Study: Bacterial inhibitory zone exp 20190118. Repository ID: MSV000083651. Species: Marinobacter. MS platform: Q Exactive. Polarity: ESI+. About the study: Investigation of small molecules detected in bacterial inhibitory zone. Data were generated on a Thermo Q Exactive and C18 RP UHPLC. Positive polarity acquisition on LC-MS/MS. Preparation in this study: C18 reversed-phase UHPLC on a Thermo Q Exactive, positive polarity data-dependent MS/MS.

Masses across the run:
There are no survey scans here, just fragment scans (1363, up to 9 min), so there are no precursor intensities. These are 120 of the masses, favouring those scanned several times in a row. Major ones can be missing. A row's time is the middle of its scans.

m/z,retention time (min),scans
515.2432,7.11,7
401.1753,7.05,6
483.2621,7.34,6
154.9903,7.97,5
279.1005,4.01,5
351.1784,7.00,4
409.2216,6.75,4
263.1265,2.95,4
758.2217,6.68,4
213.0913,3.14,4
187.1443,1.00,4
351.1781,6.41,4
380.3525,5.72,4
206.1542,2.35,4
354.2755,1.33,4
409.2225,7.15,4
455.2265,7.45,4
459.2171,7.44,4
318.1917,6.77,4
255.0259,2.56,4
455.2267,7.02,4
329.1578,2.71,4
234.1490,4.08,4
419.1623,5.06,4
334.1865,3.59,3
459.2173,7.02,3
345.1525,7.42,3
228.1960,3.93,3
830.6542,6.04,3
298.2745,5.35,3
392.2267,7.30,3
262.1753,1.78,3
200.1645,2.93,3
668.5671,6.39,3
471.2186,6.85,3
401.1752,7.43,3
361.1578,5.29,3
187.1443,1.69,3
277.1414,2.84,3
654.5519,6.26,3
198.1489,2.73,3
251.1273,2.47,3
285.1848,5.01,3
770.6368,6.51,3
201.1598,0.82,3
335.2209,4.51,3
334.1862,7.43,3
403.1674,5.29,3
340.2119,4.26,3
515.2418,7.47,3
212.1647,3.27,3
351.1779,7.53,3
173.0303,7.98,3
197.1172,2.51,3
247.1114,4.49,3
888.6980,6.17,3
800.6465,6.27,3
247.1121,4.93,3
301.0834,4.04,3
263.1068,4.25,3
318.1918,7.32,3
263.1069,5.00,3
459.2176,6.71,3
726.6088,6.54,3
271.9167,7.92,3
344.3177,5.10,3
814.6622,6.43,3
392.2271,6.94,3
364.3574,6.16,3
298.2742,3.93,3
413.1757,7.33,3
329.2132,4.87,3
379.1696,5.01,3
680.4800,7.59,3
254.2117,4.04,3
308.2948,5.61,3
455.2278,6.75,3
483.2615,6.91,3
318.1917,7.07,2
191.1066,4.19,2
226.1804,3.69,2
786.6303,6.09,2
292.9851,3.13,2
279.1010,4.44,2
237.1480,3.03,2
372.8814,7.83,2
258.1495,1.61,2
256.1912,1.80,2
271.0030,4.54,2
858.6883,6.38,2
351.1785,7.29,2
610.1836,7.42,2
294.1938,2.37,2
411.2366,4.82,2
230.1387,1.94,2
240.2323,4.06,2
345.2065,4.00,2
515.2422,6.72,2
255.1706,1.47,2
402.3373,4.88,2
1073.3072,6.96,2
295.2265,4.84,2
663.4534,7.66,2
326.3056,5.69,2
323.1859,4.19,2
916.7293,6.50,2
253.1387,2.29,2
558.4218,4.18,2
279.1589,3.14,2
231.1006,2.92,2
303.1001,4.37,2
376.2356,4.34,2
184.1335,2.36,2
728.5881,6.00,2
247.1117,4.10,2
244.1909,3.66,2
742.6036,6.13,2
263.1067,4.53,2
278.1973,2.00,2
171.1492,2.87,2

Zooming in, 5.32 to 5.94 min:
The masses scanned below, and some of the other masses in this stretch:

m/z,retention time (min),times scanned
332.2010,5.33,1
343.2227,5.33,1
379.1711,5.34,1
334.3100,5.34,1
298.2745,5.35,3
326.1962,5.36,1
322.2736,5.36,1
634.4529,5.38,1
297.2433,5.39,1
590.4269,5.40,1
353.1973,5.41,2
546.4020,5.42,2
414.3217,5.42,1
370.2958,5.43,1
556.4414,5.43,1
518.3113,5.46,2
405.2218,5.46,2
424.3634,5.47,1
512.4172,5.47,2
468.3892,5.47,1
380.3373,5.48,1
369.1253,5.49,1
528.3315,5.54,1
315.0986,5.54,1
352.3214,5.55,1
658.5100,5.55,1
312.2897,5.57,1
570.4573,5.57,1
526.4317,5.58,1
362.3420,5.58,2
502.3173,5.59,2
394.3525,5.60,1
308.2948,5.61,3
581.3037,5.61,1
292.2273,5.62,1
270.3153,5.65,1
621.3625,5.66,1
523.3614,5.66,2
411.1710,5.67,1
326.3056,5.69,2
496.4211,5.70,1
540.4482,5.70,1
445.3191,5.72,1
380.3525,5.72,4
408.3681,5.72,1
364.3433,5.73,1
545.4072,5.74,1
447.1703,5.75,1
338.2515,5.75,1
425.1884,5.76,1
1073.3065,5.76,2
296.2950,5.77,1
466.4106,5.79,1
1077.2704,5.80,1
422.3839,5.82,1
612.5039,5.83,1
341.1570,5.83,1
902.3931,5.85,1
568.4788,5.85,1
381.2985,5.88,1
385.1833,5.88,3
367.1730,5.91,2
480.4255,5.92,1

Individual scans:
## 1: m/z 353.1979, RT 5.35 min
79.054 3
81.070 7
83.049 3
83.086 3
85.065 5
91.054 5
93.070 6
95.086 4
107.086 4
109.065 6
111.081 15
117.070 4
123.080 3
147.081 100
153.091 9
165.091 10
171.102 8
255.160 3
C19H29O6+; most likely C19H28O6 as [M+H]+. No structure assigned.
Peak formulas, by exact mass: m/z 171.102 C9H15O3+; m/z 165.091 C10H13O2+; m/z 153.091 C9H13O2+; m/z 147.081 C10H11O+; m/z 111.081 C7H11O+; m/z 109.065 C7H9O+; m/z 93.070 C7H9+; m/z 91.054 C7H7+; m/z 85.065 C5H9O+; m/z 81.070 C6H9+

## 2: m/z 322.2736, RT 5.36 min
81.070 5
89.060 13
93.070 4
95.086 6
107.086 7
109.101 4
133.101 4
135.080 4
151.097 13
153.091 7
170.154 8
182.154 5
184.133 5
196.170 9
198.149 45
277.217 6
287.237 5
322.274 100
Ion formula C20H36NO2+; adduct and structure open.
Peak formulas, by exact mass: m/z 322.274 C20H36NO2+ (precursor); m/z 287.237 C20H31O+ (H2O + NH3 lost); m/z 277.217 C18H29O2+ (C2H7N lost); m/z 198.149 C11H20NO2+; m/z 196.170 C12H22NO+; m/z 184.133 C10H18NO2+; m/z 182.154 C11H20NO+; m/z 170.154 C10H20NO+; m/z 153.091 C9H13O2+; m/z 135.080 C9H11O+; m/z 133.101 C10H13+; m/z 109.101 C8H13+; m/z 107.086 C8H11+; m/z 95.086 C7H11+; m/z 93.070 C7H9+; m/z 81.070 C6H9+

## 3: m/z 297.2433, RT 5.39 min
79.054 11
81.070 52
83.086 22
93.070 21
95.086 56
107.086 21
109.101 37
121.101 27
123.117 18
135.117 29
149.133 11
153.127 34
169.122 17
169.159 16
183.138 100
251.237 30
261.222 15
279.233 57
Ion formula C18H33O3+; adduct and structure open.
Peak formulas, by exact mass: m/z 279.233 C18H31O2+ (H2O lost); m/z 261.222 C18H29O+ (2 H2O lost); m/z 251.237 C17H31O+ (CH2O2 lost); m/z 183.138 C11H19O2+; m/z 169.159 C11H21O+; m/z 169.122 C10H17O2+; m/z 153.127 C10H17O+; m/z 149.133 C11H17+; m/z 135.117 C10H15+; m/z 123.117 C9H15+; m/z 121.101 C9H13+; m/z 109.101 C8H13+; m/z 107.086 C8H11+; m/z 95.086 C7H11+; m/z 93.070 C7H9+; m/z 83.086 C6H11+; m/z 81.070 C6H9+; m/z 79.054 C6H7+

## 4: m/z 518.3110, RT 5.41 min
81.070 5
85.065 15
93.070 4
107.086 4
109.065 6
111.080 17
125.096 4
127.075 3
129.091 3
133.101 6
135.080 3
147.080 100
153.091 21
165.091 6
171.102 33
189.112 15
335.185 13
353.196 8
C29H44NO7+; most likely C29H40O7 as [M+NH4]+. No structure assigned.
Peak formulas, by exact mass: m/z 353.196 C19H29O6+; m/z 335.185 C19H27O5+; m/z 189.112 C9H17O4+; m/z 171.102 C9H15O3+; m/z 165.091 C10H13O2+; m/z 153.091 C9H13O2+; m/z 147.080 C10H11O+; m/z 133.101 C10H13+; m/z 125.096 C8H13O+; m/z 111.080 C7H11O+; m/z 109.065 C7H9O+; m/z 93.070 C7H9+; m/z 85.065 C5H9O+; m/z 81.070 C6H9+

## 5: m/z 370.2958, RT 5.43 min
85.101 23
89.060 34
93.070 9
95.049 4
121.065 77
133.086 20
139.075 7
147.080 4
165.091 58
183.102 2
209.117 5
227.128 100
C21H40NO4+; most likely C21H36O4 as [M+NH4]+. No structure assigned.
Peak formulas, by exact mass: m/z 227.128 C12H19O4+; m/z 165.091 C10H13O2+; m/z 147.080 C10H11O+; m/z 139.075 C8H11O2+; m/z 121.065 C8H9O+; m/z 93.070 C7H9+; m/z 85.101 C6H13+
Ranked candidates for C21H36O4 [M+NH4]+: 0.29 CCCCCCC(C)(C)c1ccc(OCCOCCOCCO)cc1; 0.71 not listed

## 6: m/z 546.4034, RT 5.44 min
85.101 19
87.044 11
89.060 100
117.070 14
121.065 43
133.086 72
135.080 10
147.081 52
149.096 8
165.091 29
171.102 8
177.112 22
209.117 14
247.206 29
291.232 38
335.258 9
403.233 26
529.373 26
[M+NH4]+ of C29H52O8; a weak lead is CCCCCCCCCc1ccc(OCCOCCOCCOCCOCCOCCOCCO)cc1 or something close to it.
Peak formulas, by exact mass: m/z 529.373 C29H53O8+ (NH3 lost); m/z 403.233 C20H35O8+; m/z 291.232 C19H31O2+; m/z 247.206 C17H27O+; m/z 209.117 C12H17O3+; m/z 171.102 C9H15O3+; m/z 165.091 C10H13O2+; m/z 149.096 C10H13O+; m/z 147.081 C10H11O+; m/z 135.080 C9H11O+; m/z 121.065 C8H9O+; m/z 117.070 C9H9+; m/z 87.044 C4H7O2+; m/z 85.101 C6H13+
Ranked candidates for C29H52O8 [M+NH4]+: 0.22 CCCCCCCCCc1ccc(OCCOCCOCCOCCOCCOCCOCCO)cc1; 0.18 CCCCCCC(C)(C)c1ccc(OCCOCCOCCOCCOCCOCCOCCO)cc1; 0.60 not listed

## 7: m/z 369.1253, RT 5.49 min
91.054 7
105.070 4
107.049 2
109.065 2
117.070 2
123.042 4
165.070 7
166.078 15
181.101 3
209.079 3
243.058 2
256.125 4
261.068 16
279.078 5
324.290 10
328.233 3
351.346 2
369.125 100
C21H22O4P+; most likely C21H21O4P as [M+H]+. No structure assigned. Class: Organic phosphoric acids and derivatives.
Peak formulas, by exact mass: m/z 369.125 C21H22O4P+ (precursor); m/z 279.078 C14H16O4P+ (C7H6 lost); m/z 261.068 C14H14O3P+; m/z 256.125 C20H16+•; m/z 181.101 C14H13+; m/z 166.078 C13H10+•; m/z 165.070 C13H9+; m/z 117.070 C9H9+; m/z 109.065 C7H9O+; m/z 107.049 C7H7O+; m/z 105.070 C8H9+; m/z 91.054 C7H7+

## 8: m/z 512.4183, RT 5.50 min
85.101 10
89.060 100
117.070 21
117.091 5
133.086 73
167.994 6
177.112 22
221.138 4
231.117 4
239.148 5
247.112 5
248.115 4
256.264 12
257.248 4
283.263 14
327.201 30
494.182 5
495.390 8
C26H58NO8+; most likely C26H54O8 as [M+NH4]+. No structure assigned.
Peak formulas, by exact mass: m/z 495.390 C26H55O8+ (NH3 lost); m/z 327.201 C14H31O8+; m/z 257.248 C16H33O2+; m/z 256.264 C16H34NO+; m/z 239.148 C10H23O6+; m/z 221.138 C10H21O5+; m/z 177.112 C8H17O4+; m/z 133.086 C6H13O3+; m/z 117.091 C6H13O2+; m/z 117.070 C9H9+; m/z 89.060 C4H9O2+; m/z 85.101 C6H13+

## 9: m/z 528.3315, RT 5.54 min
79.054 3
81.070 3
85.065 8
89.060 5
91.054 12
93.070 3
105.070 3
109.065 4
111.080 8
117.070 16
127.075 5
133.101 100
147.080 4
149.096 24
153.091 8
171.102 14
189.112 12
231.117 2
Ion formula probably C31H46NO6+.
Peak formulas, by exact mass: m/z 189.112 C9H17O4+; m/z 171.102 C9H15O3+; m/z 153.091 C9H13O2+; m/z 149.096 C10H13O+; m/z 133.101 C10H13+; m/z 127.075 C7H11O2+; m/z 117.070 C9H9+; m/z 111.080 C7H11O+; m/z 91.054 C7H7+; m/z 85.065 C5H9O+

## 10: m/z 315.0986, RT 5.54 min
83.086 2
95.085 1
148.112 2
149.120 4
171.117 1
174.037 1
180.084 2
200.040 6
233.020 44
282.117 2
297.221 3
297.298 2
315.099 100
C17H19N2S2+; most likely C17H18N2S2 as [M+H]+. No structure assigned. Class: Benzothiazoles.
Peak formulas, by exact mass: m/z 315.099 C17H19N2S2+ (precursor); m/z 233.020 C11H9N2S2+ (C6H10 lost); m/z 200.040 C11H8N2S+•; m/z 83.086 C6H11+

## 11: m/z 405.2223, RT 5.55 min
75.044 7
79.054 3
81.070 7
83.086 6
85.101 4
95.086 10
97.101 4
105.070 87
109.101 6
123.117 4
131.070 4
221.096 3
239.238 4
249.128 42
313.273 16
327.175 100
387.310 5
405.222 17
Ion formula probably C30H29O+.
Peak formulas, by exact mass: m/z 405.222 C30H29O+ (precursor); m/z 327.175 C24H23O+ (C6H6 lost); m/z 249.128 C18H17O+; m/z 109.101 C8H13+; m/z 105.070 C8H9+; m/z 95.086 C7H11+; m/z 83.086 C6H11+; m/z 81.070 C6H9+

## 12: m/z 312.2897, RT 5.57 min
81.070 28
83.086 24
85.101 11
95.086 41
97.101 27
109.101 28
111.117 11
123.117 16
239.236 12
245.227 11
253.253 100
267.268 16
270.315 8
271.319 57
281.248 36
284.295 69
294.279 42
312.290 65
C19H38NO2+; most likely C19H37NO2 as [M+H]+. No structure assigned.
Peak formulas, by exact mass: m/z 312.290 C19H38NO2+ (precursor); m/z 294.279 C19H36NO+ (H2O lost); m/z 284.295 C18H38NO+ (CO lost); m/z 281.248 C18H33O2+ (CH5N lost); m/z 267.268 C18H35O+ (CH3NO lost); m/z 253.253 C17H33O+ (C2H5NO lost); m/z 245.227 C18H29+; m/z 239.236 C16H31O+ (C3H7NO lost); m/z 123.117 C9H15+; m/z 111.117 C8H15+; m/z 109.101 C8H13+; m/z 97.101 C7H13+; m/z 95.086 C7H11+; m/z 85.101 C6H13+; m/z 83.086 C6H11+; m/z 81.070 C6H9+

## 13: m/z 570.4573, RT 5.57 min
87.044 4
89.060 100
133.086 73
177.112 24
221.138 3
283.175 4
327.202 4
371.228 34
C29H64NO9+; most likely C29H60O9 as [M+NH4]+. No structure assigned.
Peak formulas, by exact mass: m/z 371.228 C16H35O9+; m/z 327.202 C14H31O8+; m/z 283.175 C12H27O7+; m/z 177.112 C8H17O4+; m/z 133.086 C6H13O3+; m/z 89.060 C4H9O2+; m/z 87.044 C4H7O2+
Ranked candidates for C29H60O9 [M+NH4]+: 0.26 CCCCCCCCCCCC(C)OCCOCCOCCOCCOCCOCCOCCOCCO; 0.14 CCCCCCCCCCCCCOCCOCCOCCOCCOCCOCCOCCOCCO; 0.04 CCCCCCCCCCC(CC)OCCOCCOCCOCCOCCOCCOCCOCCO (in silico); 0.03 CCCCCCC(CCCCCC)OCCOCCOCCOCCOCCOCCOCCOCCO (in silico); 0.53 not listed

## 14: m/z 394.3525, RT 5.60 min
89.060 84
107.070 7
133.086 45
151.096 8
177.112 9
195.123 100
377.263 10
C21H48NO5+; most likely C21H44O5 as [M+NH4]+. No structure assigned. Class: Organooxygen compounds.
Peak formulas, by exact mass: m/z 195.123 C8H19O5+; m/z 151.096 C6H15O4+; m/z 107.070 C4H11O3+
Ranked candidates for C21H44O5 [M+NH4]+: 0.13 2-[2-[2-(2-tridecoxyethoxy)ethoxy]ethoxy]ethanol, CCCCCCCCCCCCCOCCOCCOCCOCCO; 0.06 2-[2-[2-(2-tridecan-7-yloxyethoxy)ethoxy]ethoxy]ethanol, CCCCCCC(CCCCCC)OCCOCCOCCOCCO; 0.04 CCCCCCCCCCCC(C)OCCOCCOCCOCCO (in silico); 0.77 not listed

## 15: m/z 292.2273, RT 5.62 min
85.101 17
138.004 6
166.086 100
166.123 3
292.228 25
C18H30NO2+; most likely C18H29NO2 as [M+H]+. No structure assigned.
Peak formulas, by exact mass: m/z 292.228 C18H30NO2+ (precursor); m/z 166.086 C9H12NO2+; m/z 85.101 C6H13+
Ranked candidates for C18H29NO2 [M+H]+: 0.24 2-(nonan-2-ylamino)-3-phenylpropanoic acid, CCCCCCCC(C)NC(Cc1ccccc1)C(=O)O; 0.76 not listed

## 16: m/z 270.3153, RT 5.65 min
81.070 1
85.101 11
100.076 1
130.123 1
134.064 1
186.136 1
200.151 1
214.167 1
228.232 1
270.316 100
Ion formula C18H40N+; adduct and structure open.
Peak formulas, by exact mass: m/z 270.316 C18H40N+ (precursor); m/z 85.101 C6H13+

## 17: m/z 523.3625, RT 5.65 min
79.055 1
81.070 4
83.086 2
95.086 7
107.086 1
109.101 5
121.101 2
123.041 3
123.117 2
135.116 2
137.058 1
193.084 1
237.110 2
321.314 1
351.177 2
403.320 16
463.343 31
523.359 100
Mass differences fit C2H4O2 to 463.343. Low-mass fragments fit 135.116 C10H15+, 123.117 C9H15+, 121.101 C9H13+, 109.101 C8H13+, 95.086 C7H11+, 83.086 C6H11+, 81.070 C6H9+.

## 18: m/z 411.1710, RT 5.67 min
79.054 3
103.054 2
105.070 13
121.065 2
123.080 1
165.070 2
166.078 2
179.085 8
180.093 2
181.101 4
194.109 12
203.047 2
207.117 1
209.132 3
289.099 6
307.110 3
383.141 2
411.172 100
C24H28O4P+; most likely C24H27O4P as [M+H]+. No structure assigned. Class: Organic phosphoric acids and derivatives.
Peak formulas, by exact mass: m/z 411.172 C24H28O4P+ (precursor); m/z 383.141 C22H24O4P+ (C2H4 lost); m/z 307.110 C16H20O4P+; m/z 289.099 C16H18O3P+; m/z 209.132 C16H17+; m/z 207.117 C16H15+; m/z 203.047 C8H12O4P+; m/z 194.109 C15H14+•; m/z 181.101 C14H13+; m/z 180.093 C14H12+•; m/z 179.085 C14H11+; m/z 166.078 C13H10+•; m/z 165.070 C13H9+; m/z 123.080 C8H11O+; m/z 121.065 C8H9O+; m/z 105.070 C8H9+; m/z 103.054 C8H7+; m/z 79.054 C6H7+

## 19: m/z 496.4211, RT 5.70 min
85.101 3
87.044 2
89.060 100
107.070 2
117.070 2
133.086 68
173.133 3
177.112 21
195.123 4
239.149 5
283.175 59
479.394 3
C26H58NO7+; most likely C26H54O7 as [M+NH4]+. No structure assigned.
Peak formulas, by exact mass: m/z 283.175 C12H27O7+; m/z 239.149 C10H23O6+; m/z 195.123 C8H19O5+

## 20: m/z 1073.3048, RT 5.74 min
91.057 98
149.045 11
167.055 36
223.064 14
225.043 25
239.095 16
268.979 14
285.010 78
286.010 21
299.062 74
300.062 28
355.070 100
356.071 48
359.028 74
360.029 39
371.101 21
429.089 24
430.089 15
Likely siloxane background ion.

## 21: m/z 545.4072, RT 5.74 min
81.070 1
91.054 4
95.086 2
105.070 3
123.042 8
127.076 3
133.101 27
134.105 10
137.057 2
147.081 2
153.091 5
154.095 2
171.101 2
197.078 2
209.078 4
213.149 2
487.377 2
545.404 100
Low-mass fragments fit 133.101 C10H13+, 127.076 C7H11O2+, 105.070 C8H9+, 95.086 C7H11+, 91.054 C7H7+, 81.070 C6H9+.

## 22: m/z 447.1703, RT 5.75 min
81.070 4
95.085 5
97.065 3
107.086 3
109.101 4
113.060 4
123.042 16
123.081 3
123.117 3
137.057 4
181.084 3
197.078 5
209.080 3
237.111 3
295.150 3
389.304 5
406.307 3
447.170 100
Low-mass fragments fit 123.117 C9H15+, 123.081 C8H11O+, 113.060 C6H9O2+, 109.101 C8H13+, 107.086 C8H11+, 95.085 C7H11+, 81.070 C6H9+.

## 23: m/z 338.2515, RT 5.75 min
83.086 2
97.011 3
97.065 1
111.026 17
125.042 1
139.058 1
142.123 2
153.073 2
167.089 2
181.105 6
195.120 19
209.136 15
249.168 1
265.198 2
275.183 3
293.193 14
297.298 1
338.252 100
C20H36NOS+; most likely C20H35NOS as [M+H]+. No structure assigned.
Peak formulas, by exact mass: m/z 338.252 C20H36NOS+ (precursor); m/z 293.193 C18H29OS+ (C2H7N lost); m/z 275.183 C18H27S+; m/z 265.198 C17H29S+ (C3H7NO lost); m/z 249.168 C16H25S+ (C4H11NO lost); m/z 209.136 C13H21S+; m/z 195.120 C12H19S+; m/z 181.105 C11H17S+; m/z 167.089 C10H15S+; m/z 153.073 C9H13S+; m/z 142.123 C8H16NO+; m/z 139.058 C8H11S+; m/z 125.042 C7H9S+; m/z 111.026 C6H7S+; m/z 97.065 C6H9O+; m/z 97.011 C5H5S+; m/z 83.086 C6H11+

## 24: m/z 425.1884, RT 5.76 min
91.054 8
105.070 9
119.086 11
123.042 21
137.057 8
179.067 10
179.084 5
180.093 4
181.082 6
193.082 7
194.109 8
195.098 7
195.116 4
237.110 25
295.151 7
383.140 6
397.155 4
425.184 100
Mass differences fit C3H6 to 383.140. Low-mass fragments fit 119.086 C9H11+, 105.070 C8H9+, 91.054 C7H7+. Possible markers: 91.054 (benzyl or tropylium).

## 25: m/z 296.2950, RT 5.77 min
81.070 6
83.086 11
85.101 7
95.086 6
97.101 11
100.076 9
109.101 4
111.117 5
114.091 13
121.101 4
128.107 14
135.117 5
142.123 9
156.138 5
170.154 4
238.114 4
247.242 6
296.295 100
C19H38NO+; most likely C19H37NO as [M+H]+. No structure assigned.
Peak formulas, by exact mass: m/z 296.295 C19H38NO+ (precursor); m/z 247.242 C18H31+; m/z 170.154 C10H20NO+; m/z 156.138 C9H18NO+; m/z 142.123 C8H16NO+; m/z 135.117 C10H15+; m/z 128.107 C7H14NO+; m/z 121.101 C9H13+; m/z 114.091 C6H12NO+; m/z 111.117 C8H15+; m/z 109.101 C8H13+; m/z 100.076 C5H10NO+; m/z 97.101 C7H13+; m/z 95.086 C7H11+; m/z 85.101 C6H13+; m/z 83.086 C6H11+; m/z 81.070 C6H9+

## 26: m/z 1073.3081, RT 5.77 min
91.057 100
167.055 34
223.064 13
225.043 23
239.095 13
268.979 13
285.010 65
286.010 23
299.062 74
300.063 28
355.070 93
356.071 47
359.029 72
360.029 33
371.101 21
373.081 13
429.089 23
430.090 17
Likely siloxane background ion.

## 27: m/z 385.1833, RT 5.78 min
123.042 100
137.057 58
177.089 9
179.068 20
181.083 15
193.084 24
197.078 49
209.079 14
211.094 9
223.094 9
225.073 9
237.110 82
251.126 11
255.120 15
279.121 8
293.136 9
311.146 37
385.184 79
Ion formula probably C17H30NaO8+.
Peak formulas, by exact mass: m/z 385.184 C17H30NaO8+ (precursor); m/z 311.146 C14H24NaO6+ (C3H6O2 lost); m/z 293.136 C14H22NaO5+ (C3H8O3 lost); m/z 279.121 C13H20NaO5+; m/z 255.120 C11H20NaO5+; m/z 251.126 C12H20NaO4+; m/z 237.110 C11H18NaO4+; m/z 225.073 C9H14NaO5+; m/z 223.094 C10H16NaO4+; m/z 211.094 C9H16NaO4+; m/z 209.079 C9H14NaO4+; m/z 197.078 C8H14NaO4+; m/z 193.084 C9H14NaO3+; m/z 181.083 C8H14NaO3+; m/z 179.068 C8H12NaO3+; m/z 177.089 C9H14NaO2+; m/z 137.057 C6H10NaO2+; m/z 123.042 C5H8NaO2+

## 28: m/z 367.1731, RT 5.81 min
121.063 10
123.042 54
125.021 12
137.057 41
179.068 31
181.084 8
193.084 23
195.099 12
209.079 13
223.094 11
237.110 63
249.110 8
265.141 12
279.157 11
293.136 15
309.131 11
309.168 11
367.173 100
C17H28NaO7+; most likely C17H28O7 as [M+Na]+. No structure assigned.
Peak formulas, by exact mass: m/z 367.173 C17H28NaO7+ (precursor); m/z 309.168 C15H26NaO5+ (C2H2O2 lost); m/z 309.131 C14H22NaO6+ (C3H6O lost); m/z 293.136 C14H22NaO5+ (C3H6O2 lost); m/z 279.157 C14H24NaO4+ (C3H4O3 lost); m/z 265.141 C13H22NaO4+; m/z 249.110 C12H18NaO4+; m/z 237.110 C11H18NaO4+; m/z 223.094 C10H16NaO4+; m/z 209.079 C9H14NaO4+; m/z 195.099 C9H16NaO3+; m/z 193.084 C9H14NaO3+; m/z 181.084 C8H14NaO3+; m/z 179.068 C8H12NaO3+; m/z 137.057 C6H10NaO2+; m/z 125.021 C4H6NaO3+; m/z 123.042 C5H8NaO2+; m/z 121.063 C6H10NaO+

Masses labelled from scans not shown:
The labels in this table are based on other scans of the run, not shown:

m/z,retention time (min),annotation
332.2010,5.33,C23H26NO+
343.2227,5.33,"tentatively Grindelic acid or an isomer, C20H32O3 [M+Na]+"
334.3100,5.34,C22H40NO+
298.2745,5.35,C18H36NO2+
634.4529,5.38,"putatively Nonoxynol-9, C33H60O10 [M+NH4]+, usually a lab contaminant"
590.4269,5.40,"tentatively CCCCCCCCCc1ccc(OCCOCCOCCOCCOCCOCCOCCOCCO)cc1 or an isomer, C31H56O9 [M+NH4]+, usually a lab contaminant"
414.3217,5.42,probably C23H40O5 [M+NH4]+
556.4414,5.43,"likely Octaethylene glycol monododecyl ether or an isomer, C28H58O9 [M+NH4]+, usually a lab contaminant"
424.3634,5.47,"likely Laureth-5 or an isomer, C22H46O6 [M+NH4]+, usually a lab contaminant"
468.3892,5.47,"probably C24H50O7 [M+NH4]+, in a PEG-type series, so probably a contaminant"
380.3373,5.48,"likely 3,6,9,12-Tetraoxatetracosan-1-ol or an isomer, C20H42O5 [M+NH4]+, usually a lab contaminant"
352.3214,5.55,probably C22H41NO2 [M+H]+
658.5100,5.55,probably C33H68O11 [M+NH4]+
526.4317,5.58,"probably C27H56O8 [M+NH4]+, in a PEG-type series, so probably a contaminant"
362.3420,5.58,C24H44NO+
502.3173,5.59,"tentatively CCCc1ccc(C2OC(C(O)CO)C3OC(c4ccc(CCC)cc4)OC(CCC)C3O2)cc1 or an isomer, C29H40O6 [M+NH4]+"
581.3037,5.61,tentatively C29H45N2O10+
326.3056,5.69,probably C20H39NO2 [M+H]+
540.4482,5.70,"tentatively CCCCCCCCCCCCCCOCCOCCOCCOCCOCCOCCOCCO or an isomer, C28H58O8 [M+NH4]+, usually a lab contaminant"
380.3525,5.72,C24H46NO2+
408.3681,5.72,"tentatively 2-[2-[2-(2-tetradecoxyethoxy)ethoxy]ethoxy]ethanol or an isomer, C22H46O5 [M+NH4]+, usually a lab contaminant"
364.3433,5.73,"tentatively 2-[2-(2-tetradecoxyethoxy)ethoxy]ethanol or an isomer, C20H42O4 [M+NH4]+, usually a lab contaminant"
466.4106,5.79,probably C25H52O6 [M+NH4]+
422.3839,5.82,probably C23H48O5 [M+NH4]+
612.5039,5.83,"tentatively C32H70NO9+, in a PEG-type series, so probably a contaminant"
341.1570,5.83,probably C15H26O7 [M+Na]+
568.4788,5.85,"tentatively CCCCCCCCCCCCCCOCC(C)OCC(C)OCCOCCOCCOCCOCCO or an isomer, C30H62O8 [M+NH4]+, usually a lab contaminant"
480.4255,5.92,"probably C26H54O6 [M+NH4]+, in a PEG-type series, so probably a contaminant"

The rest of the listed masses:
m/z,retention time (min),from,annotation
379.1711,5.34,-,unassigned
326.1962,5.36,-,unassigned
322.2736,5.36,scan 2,C20H36NO2+
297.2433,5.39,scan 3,C18H33O3+
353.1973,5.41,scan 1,probably C19H28O6 [M+H]+
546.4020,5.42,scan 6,"tentatively CCCCCCCCCc1ccc(OCCOCCOCCOCCOCCOCCOCCO)cc1 or an isomer, C29H52O8 [M+NH4]+, usually a lab contaminant"
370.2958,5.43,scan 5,probably C21H36O4 [M+NH4]+
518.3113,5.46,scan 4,probably C29H40O7 [M+NH4]+
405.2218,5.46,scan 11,tentatively C30H29O+
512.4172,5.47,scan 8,"probably C26H54O8 [M+NH4]+, in a PEG-type series, so probably a contaminant"
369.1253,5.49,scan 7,probably C21H21O4P [M+H]+
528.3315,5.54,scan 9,tentatively C31H46NO6+
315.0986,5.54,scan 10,probably C17H18N2S2 [M+H]+
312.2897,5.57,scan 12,probably C19H37NO2 [M+H]+
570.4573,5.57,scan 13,"probably C29H60O9 [M+NH4]+, in a PEG-type series, so probably a contaminant"
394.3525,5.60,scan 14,"probably C21H44O5 [M+NH4]+, in a PEG-type series, so probably a contaminant"
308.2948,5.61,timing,probably [M+H-H2O]+ of the molecule that gives 326.3056 (C20H39NO2)
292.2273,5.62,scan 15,probably C18H29NO2 [M+H]+
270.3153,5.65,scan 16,C18H40N+
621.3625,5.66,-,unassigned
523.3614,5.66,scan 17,unassigned
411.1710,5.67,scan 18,probably C24H27O4P [M+H]+
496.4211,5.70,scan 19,"probably C26H54O7 [M+NH4]+, in a PEG-type series, so probably a contaminant"
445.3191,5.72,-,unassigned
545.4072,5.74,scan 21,unassigned
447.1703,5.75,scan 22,unassigned
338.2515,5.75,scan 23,probably C20H35NOS [M+H]+
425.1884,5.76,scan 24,unassigned
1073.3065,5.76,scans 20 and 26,probably a siloxane background ion
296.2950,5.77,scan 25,probably C19H37NO [M+H]+
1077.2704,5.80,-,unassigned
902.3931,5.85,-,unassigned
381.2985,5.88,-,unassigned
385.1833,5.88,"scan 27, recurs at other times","tentatively C17H30NaO8+ (perhaps background, or a peak's tail)"
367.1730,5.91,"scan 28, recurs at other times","probably C17H28O7 [M+Na]+ (perhaps background, or a peak's tail)"

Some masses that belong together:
- At 5.69 min, 2 masses probably come from one molecule, C20H39NO2: 326.3056 [M+H]+ and 308.2948 [M+H-H2O]+.